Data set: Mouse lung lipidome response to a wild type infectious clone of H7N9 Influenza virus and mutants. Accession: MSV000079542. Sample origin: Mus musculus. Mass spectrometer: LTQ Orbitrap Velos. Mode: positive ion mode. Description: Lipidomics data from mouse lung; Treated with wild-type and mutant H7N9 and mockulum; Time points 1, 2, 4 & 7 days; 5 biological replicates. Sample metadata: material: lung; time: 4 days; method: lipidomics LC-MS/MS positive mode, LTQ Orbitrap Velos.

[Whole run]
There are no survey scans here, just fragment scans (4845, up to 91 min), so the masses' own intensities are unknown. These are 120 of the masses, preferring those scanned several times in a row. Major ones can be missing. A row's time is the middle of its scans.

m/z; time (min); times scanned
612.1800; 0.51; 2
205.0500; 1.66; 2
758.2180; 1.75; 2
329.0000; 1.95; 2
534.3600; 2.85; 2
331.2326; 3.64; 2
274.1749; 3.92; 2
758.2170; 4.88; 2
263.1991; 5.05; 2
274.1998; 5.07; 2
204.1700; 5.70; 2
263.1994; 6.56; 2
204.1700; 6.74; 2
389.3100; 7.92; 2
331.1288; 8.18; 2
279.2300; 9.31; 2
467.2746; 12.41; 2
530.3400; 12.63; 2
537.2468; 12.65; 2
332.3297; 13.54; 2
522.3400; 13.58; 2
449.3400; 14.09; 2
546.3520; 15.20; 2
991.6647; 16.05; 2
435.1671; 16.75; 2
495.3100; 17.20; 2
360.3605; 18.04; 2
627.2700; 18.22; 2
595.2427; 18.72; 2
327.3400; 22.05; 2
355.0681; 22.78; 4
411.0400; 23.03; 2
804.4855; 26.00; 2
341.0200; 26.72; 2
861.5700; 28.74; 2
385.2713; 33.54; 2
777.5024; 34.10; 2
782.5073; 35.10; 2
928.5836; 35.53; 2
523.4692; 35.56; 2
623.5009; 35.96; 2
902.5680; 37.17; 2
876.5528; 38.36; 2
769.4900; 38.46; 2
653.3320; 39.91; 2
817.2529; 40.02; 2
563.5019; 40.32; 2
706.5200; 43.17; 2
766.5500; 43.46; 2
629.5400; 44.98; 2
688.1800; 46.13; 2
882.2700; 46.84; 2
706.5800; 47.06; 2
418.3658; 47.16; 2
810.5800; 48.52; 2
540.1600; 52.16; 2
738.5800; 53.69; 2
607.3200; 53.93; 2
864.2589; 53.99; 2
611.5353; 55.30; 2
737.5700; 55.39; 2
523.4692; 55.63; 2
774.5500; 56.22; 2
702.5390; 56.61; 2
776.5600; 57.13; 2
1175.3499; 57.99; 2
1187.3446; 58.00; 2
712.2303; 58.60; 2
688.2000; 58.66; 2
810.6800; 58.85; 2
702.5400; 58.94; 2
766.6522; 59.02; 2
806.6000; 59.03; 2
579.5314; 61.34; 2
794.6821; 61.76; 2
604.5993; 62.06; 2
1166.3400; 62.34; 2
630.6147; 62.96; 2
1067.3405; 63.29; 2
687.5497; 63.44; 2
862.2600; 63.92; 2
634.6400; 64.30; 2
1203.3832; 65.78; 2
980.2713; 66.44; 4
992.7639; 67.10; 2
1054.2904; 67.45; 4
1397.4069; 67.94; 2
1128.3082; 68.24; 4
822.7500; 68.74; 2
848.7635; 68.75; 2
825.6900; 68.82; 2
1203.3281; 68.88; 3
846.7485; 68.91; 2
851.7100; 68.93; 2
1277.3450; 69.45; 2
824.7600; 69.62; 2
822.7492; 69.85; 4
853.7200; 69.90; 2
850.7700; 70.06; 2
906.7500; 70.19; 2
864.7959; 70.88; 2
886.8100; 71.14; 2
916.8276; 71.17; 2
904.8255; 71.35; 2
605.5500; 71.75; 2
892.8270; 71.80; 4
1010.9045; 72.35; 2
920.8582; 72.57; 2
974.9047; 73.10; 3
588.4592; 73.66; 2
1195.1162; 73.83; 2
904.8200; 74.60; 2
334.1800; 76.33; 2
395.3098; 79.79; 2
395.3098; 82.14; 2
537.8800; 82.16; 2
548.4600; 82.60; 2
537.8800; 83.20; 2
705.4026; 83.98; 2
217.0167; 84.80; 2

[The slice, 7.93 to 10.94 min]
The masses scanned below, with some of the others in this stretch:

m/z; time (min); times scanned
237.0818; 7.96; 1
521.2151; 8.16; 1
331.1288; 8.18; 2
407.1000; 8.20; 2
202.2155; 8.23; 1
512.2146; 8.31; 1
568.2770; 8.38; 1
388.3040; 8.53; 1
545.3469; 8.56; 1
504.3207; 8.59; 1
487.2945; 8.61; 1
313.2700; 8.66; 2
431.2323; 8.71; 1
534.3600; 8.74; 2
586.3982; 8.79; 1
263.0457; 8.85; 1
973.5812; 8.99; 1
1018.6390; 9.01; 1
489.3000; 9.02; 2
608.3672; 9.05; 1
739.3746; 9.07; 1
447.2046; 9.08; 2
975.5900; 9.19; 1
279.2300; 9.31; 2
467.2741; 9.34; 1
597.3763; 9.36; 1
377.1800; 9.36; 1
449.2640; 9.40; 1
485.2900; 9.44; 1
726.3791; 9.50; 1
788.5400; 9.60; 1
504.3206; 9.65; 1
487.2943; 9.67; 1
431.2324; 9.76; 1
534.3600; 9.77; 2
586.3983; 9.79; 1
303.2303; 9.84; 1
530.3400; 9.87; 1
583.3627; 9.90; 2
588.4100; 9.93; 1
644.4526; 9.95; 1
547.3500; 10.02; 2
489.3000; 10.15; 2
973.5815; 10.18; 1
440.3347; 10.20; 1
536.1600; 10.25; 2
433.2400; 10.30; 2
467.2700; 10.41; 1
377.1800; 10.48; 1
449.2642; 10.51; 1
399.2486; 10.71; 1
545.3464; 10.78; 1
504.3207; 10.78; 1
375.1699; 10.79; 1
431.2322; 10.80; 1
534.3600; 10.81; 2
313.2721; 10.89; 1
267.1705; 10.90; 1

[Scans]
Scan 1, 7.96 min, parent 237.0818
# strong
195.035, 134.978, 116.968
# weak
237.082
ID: Reads as inorganic or metal-containing ion.

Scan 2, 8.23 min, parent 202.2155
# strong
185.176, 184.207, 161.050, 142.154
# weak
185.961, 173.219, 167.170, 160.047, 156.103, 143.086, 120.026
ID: Ion formula probably C12H28NO+. Much of the strong signal is not assigned to this ion.

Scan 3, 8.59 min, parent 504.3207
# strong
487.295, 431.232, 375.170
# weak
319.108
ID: Ion formula probably C29H47NO4P+.
Chance of each structure for C29H43O4P [M+NH4]+:
- CC(C)(C)c1cc2c(c(C(C)(C)C)c1)OP(=O)(O)Oc1c(cc(C(C)(C)C)cc1C(C)(C)C)C2: 29%
- other: 71%
Fragment ions:
- 487.295 C29H44O4P+ (loss of NH3)
- 431.232 C25H36O4P+ (loss of C4H11N)
- 375.170 C21H28O4P+
- 319.108 C17H20O4P+

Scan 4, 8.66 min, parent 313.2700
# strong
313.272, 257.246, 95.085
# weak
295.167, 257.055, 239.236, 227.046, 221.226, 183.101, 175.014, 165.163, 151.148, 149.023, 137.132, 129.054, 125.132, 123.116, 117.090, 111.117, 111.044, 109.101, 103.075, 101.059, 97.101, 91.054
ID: Likely the lipid MG 16:0 (C19H38O4, [M+H-H2O]+).
Fragment ions:
- 313.272 C19H37O3+ precursor
- 257.246 C16H33O2+ (loss of C3H4O)
- 239.236 C16H31O+ (loss of C3H6O2)
- 221.226 C16H29+ (loss of C3H8O3)
- 165.163 C12H21+
- 151.148 C11H19+
- 137.132 C10H17+
- 129.054 C6H9O3+
- 125.132 C9H17+
- 123.116 C9H15+
- 117.090 C6H13O2+
- 111.117 C8H15+
- 111.044 C6H7O2+
- 109.101 C8H13+
- 103.075 C5H11O2+
- 101.059 C5H9O2+
- 97.101 C7H13+
- 95.085 C7H11+
- 91.054 C7H7+

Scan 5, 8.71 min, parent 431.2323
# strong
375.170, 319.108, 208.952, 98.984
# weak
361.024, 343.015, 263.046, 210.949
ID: Tentative formulas, best first: C25H36O4P+, score 0.34. Neutral losses: C4H8 to 375.170.

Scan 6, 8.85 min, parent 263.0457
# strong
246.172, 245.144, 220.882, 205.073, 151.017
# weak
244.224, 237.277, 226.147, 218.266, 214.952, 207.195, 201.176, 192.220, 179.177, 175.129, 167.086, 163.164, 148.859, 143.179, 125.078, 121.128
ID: Ion formula probably C13H12O4P+. A better scan would help confirm this. Much of the strong signal is not assigned to this ion.

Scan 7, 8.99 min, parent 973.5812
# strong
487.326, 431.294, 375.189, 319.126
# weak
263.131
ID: Ion formula probably C58H87O8P2+. Another ion of the same compound would help confirm this.

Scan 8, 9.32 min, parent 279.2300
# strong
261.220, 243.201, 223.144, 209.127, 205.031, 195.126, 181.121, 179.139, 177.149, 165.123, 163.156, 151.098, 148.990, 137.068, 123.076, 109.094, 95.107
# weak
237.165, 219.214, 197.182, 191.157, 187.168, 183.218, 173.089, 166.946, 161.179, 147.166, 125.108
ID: Composition C18H31O2+; not identified further. Much of the strong signal is not assigned to this ion.

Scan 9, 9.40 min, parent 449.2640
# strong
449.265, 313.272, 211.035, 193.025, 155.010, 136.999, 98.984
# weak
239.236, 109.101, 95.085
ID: Tentative formulas, best first: C22H42O7P+, score 0.44. By mass alone: 109.101 C8H13+, 95.085 C7H11+.

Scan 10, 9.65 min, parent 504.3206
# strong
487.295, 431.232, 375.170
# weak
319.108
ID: Ion formula probably C29H47NO4P+.
Chance of each structure for C29H43O4P [M+NH4]+:
- CC(C)(C)c1cc2c(c(C(C)(C)C)c1)OP(=O)(O)Oc1c(cc(C(C)(C)C)cc1C(C)(C)C)C2: 39%
- other: 61%
Fragment ions:
- 487.295 C29H44O4P+ (loss of NH3)
- 431.232 C25H36O4P+ (loss of C4H11N)
- 375.170 C21H28O4P+
- 319.108 C17H20O4P+

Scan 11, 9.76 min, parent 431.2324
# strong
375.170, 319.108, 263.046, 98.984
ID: Tentative formulas, best first: C25H36O4P+, score 0.23. Neutral losses: C4H8 to 375.170.

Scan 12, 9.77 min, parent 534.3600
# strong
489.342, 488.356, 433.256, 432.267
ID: Tentative formulas, best first: C27H52NO9+, score 0.60. Top candidate: [M+H]+ of C27H51NO9. Assuming C27H52NO9+: assigned product ions: 489.342 C26H49O8+, 488.356 C26H50NO7+. Neutral losses: CH2O2 to 488.356.

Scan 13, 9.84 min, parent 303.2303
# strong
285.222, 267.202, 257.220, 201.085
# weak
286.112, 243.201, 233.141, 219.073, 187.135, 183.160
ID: C20H31O2+; most likely C20H30O2 as [M+H]+. No structure assigned.

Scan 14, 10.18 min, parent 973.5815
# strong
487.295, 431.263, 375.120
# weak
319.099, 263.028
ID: Ion formula probably C58H87O8P2+. Another ion of the same compound would help confirm this.

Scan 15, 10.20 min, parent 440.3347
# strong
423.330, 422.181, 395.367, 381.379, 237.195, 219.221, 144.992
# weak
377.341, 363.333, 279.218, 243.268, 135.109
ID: Ion formula probably C25H46NO5+.

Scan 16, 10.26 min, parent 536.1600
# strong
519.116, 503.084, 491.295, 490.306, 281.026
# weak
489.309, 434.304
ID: Reads as siloxane background ion. A better scan would help confirm this.

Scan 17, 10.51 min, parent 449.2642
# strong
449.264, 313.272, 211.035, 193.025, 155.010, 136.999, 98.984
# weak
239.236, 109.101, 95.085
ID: Tentative formulas, best first: C22H42O7P+, score 0.25. By mass alone: 109.101 C8H13+, 95.085 C7H11+.

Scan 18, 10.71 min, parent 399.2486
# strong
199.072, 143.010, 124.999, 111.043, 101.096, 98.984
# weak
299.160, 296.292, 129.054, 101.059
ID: Likely Tri(butoxyethyl)phosphate, CCCCOCCOP(=O)(OCCOCCCC)OCCOCCCC or a close isomer (C18H39O7P, [M+H]+). Likely class: Organic phosphoric acids and derivatives.
Chance of each structure for C18H39O7P [M+H]+:
- Tri(butoxyethyl)phosphate, CCCCOCCOP(=O)(OCCOCCCC)OCCOCCCC: 45%
- other: 55%
Fragment ions:
- 299.160 C12H28O6P+
- 199.072 C6H16O5P+
- 143.010 C2H8O5P+
- 129.054 C6H9O3+
- 124.999 C2H6O4P+
- 111.043 C6H7O2+
- 101.096 C6H13O+
- 101.059 C5H9O2+
- 98.984 H4O4P+

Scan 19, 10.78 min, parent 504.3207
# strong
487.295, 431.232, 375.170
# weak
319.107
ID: Ion formula probably C29H47NO4P+.
Chance of each structure for C29H43O4P [M+NH4]+:
- CC(C)(C)c1cc2c(c(C(C)(C)C)c1)OP(=O)(O)Oc1c(cc(C(C)(C)C)cc1C(C)(C)C)C2: 39%
- other: 61%
Fragment ions:
- 487.295 C29H44O4P+ (loss of NH3)
- 431.232 C25H36O4P+ (loss of C4H11N)
- 375.170 C21H28O4P+
- 319.107 C17H20O4P+

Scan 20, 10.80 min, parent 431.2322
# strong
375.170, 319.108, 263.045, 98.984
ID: Tentative formulas, best first: C25H36O4P+, score 0.40. Neutral losses: C4H8 to 375.170.

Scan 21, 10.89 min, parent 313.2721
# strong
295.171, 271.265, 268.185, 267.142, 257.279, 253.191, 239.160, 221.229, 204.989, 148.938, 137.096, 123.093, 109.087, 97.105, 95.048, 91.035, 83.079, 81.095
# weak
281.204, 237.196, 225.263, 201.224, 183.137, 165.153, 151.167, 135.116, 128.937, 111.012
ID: Ion formula probably C19H37O3+. Much of the strong signal is not assigned to this ion.

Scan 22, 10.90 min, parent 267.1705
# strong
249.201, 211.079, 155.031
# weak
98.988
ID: Ion formula probably C12H28O4P+. Much of the strong signal is not assigned to this ion.

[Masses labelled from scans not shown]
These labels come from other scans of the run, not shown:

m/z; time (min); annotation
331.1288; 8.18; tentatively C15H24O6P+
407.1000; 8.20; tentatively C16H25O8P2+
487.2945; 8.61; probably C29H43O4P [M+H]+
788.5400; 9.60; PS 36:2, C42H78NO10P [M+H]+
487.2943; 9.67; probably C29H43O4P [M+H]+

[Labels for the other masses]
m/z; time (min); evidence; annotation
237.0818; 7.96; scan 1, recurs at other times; probably an inorganic or metal-containing ion (perhaps background, or a peak's tail)
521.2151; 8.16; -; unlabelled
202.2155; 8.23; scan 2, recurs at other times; tentatively C12H28NO+ (the spectrum may be mixed) (perhaps background, or a peak's tail)
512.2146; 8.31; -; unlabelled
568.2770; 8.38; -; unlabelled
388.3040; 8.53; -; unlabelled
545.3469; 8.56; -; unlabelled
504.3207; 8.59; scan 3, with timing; probably [M+NH4]+ of the molecule that gives 487.2945 (C29H43O4P)
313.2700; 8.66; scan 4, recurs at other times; likely MG 16:0, C19H38O4 [M+H-H2O]+ (perhaps background, or a peak's tail)
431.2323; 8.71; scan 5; unlabelled
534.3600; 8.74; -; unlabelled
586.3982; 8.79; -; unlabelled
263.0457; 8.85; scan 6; tentatively C13H12O4P+ (the spectrum may be mixed)
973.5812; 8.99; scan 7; tentatively C58H87O8P2+
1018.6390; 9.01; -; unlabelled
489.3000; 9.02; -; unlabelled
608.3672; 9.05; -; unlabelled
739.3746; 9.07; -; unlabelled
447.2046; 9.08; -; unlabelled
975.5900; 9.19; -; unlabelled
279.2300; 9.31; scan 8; probably C18H31O2+ (the spectrum may be mixed)
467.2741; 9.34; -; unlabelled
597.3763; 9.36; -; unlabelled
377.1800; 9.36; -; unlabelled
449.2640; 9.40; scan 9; unlabelled
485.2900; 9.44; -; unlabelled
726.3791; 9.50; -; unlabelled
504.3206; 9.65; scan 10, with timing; probably [M+NH4]+ of the molecule that gives 487.2943 (C29H43O4P)
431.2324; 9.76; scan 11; unlabelled
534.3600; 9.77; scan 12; unlabelled
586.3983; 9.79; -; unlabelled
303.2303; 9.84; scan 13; probably C20H30O2 [M+H]+
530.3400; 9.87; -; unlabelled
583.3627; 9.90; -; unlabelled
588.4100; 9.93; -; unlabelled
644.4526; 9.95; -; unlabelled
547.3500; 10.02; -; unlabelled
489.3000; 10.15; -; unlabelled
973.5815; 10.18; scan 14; tentatively C58H87O8P2+
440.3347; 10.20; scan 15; tentatively C25H46NO5+
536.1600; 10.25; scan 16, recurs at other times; probably a siloxane background ion (perhaps background, or a peak's tail)
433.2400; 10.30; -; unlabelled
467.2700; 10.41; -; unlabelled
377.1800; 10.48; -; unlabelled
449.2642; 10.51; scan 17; unlabelled
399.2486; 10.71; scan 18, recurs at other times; likely Tri(butoxyethyl)phosphate or an isomer, C18H39O7P [M+H]+, usually a lab contaminant (perhaps background, or a peak's tail)
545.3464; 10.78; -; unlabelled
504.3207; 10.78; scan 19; tentatively C29H47NO4P+
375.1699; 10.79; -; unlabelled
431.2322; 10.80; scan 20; unlabelled
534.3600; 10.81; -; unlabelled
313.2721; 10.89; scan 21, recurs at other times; tentatively C19H37O3+ (the spectrum may be mixed) (perhaps background, or a peak's tail)
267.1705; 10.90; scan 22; tentatively C12H28O4P+ (the spectrum may be mixed)

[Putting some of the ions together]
- At 8.61 min, 2 masses probably come from one molecule, C29H43O4P: 487.2945 [M+H]+ and 504.3207 [M+NH4]+.
- At 9.67 min, 2 masses probably come from one molecule, C29H43O4P: 487.2943 [M+H]+ and 504.3206 [M+NH4]+.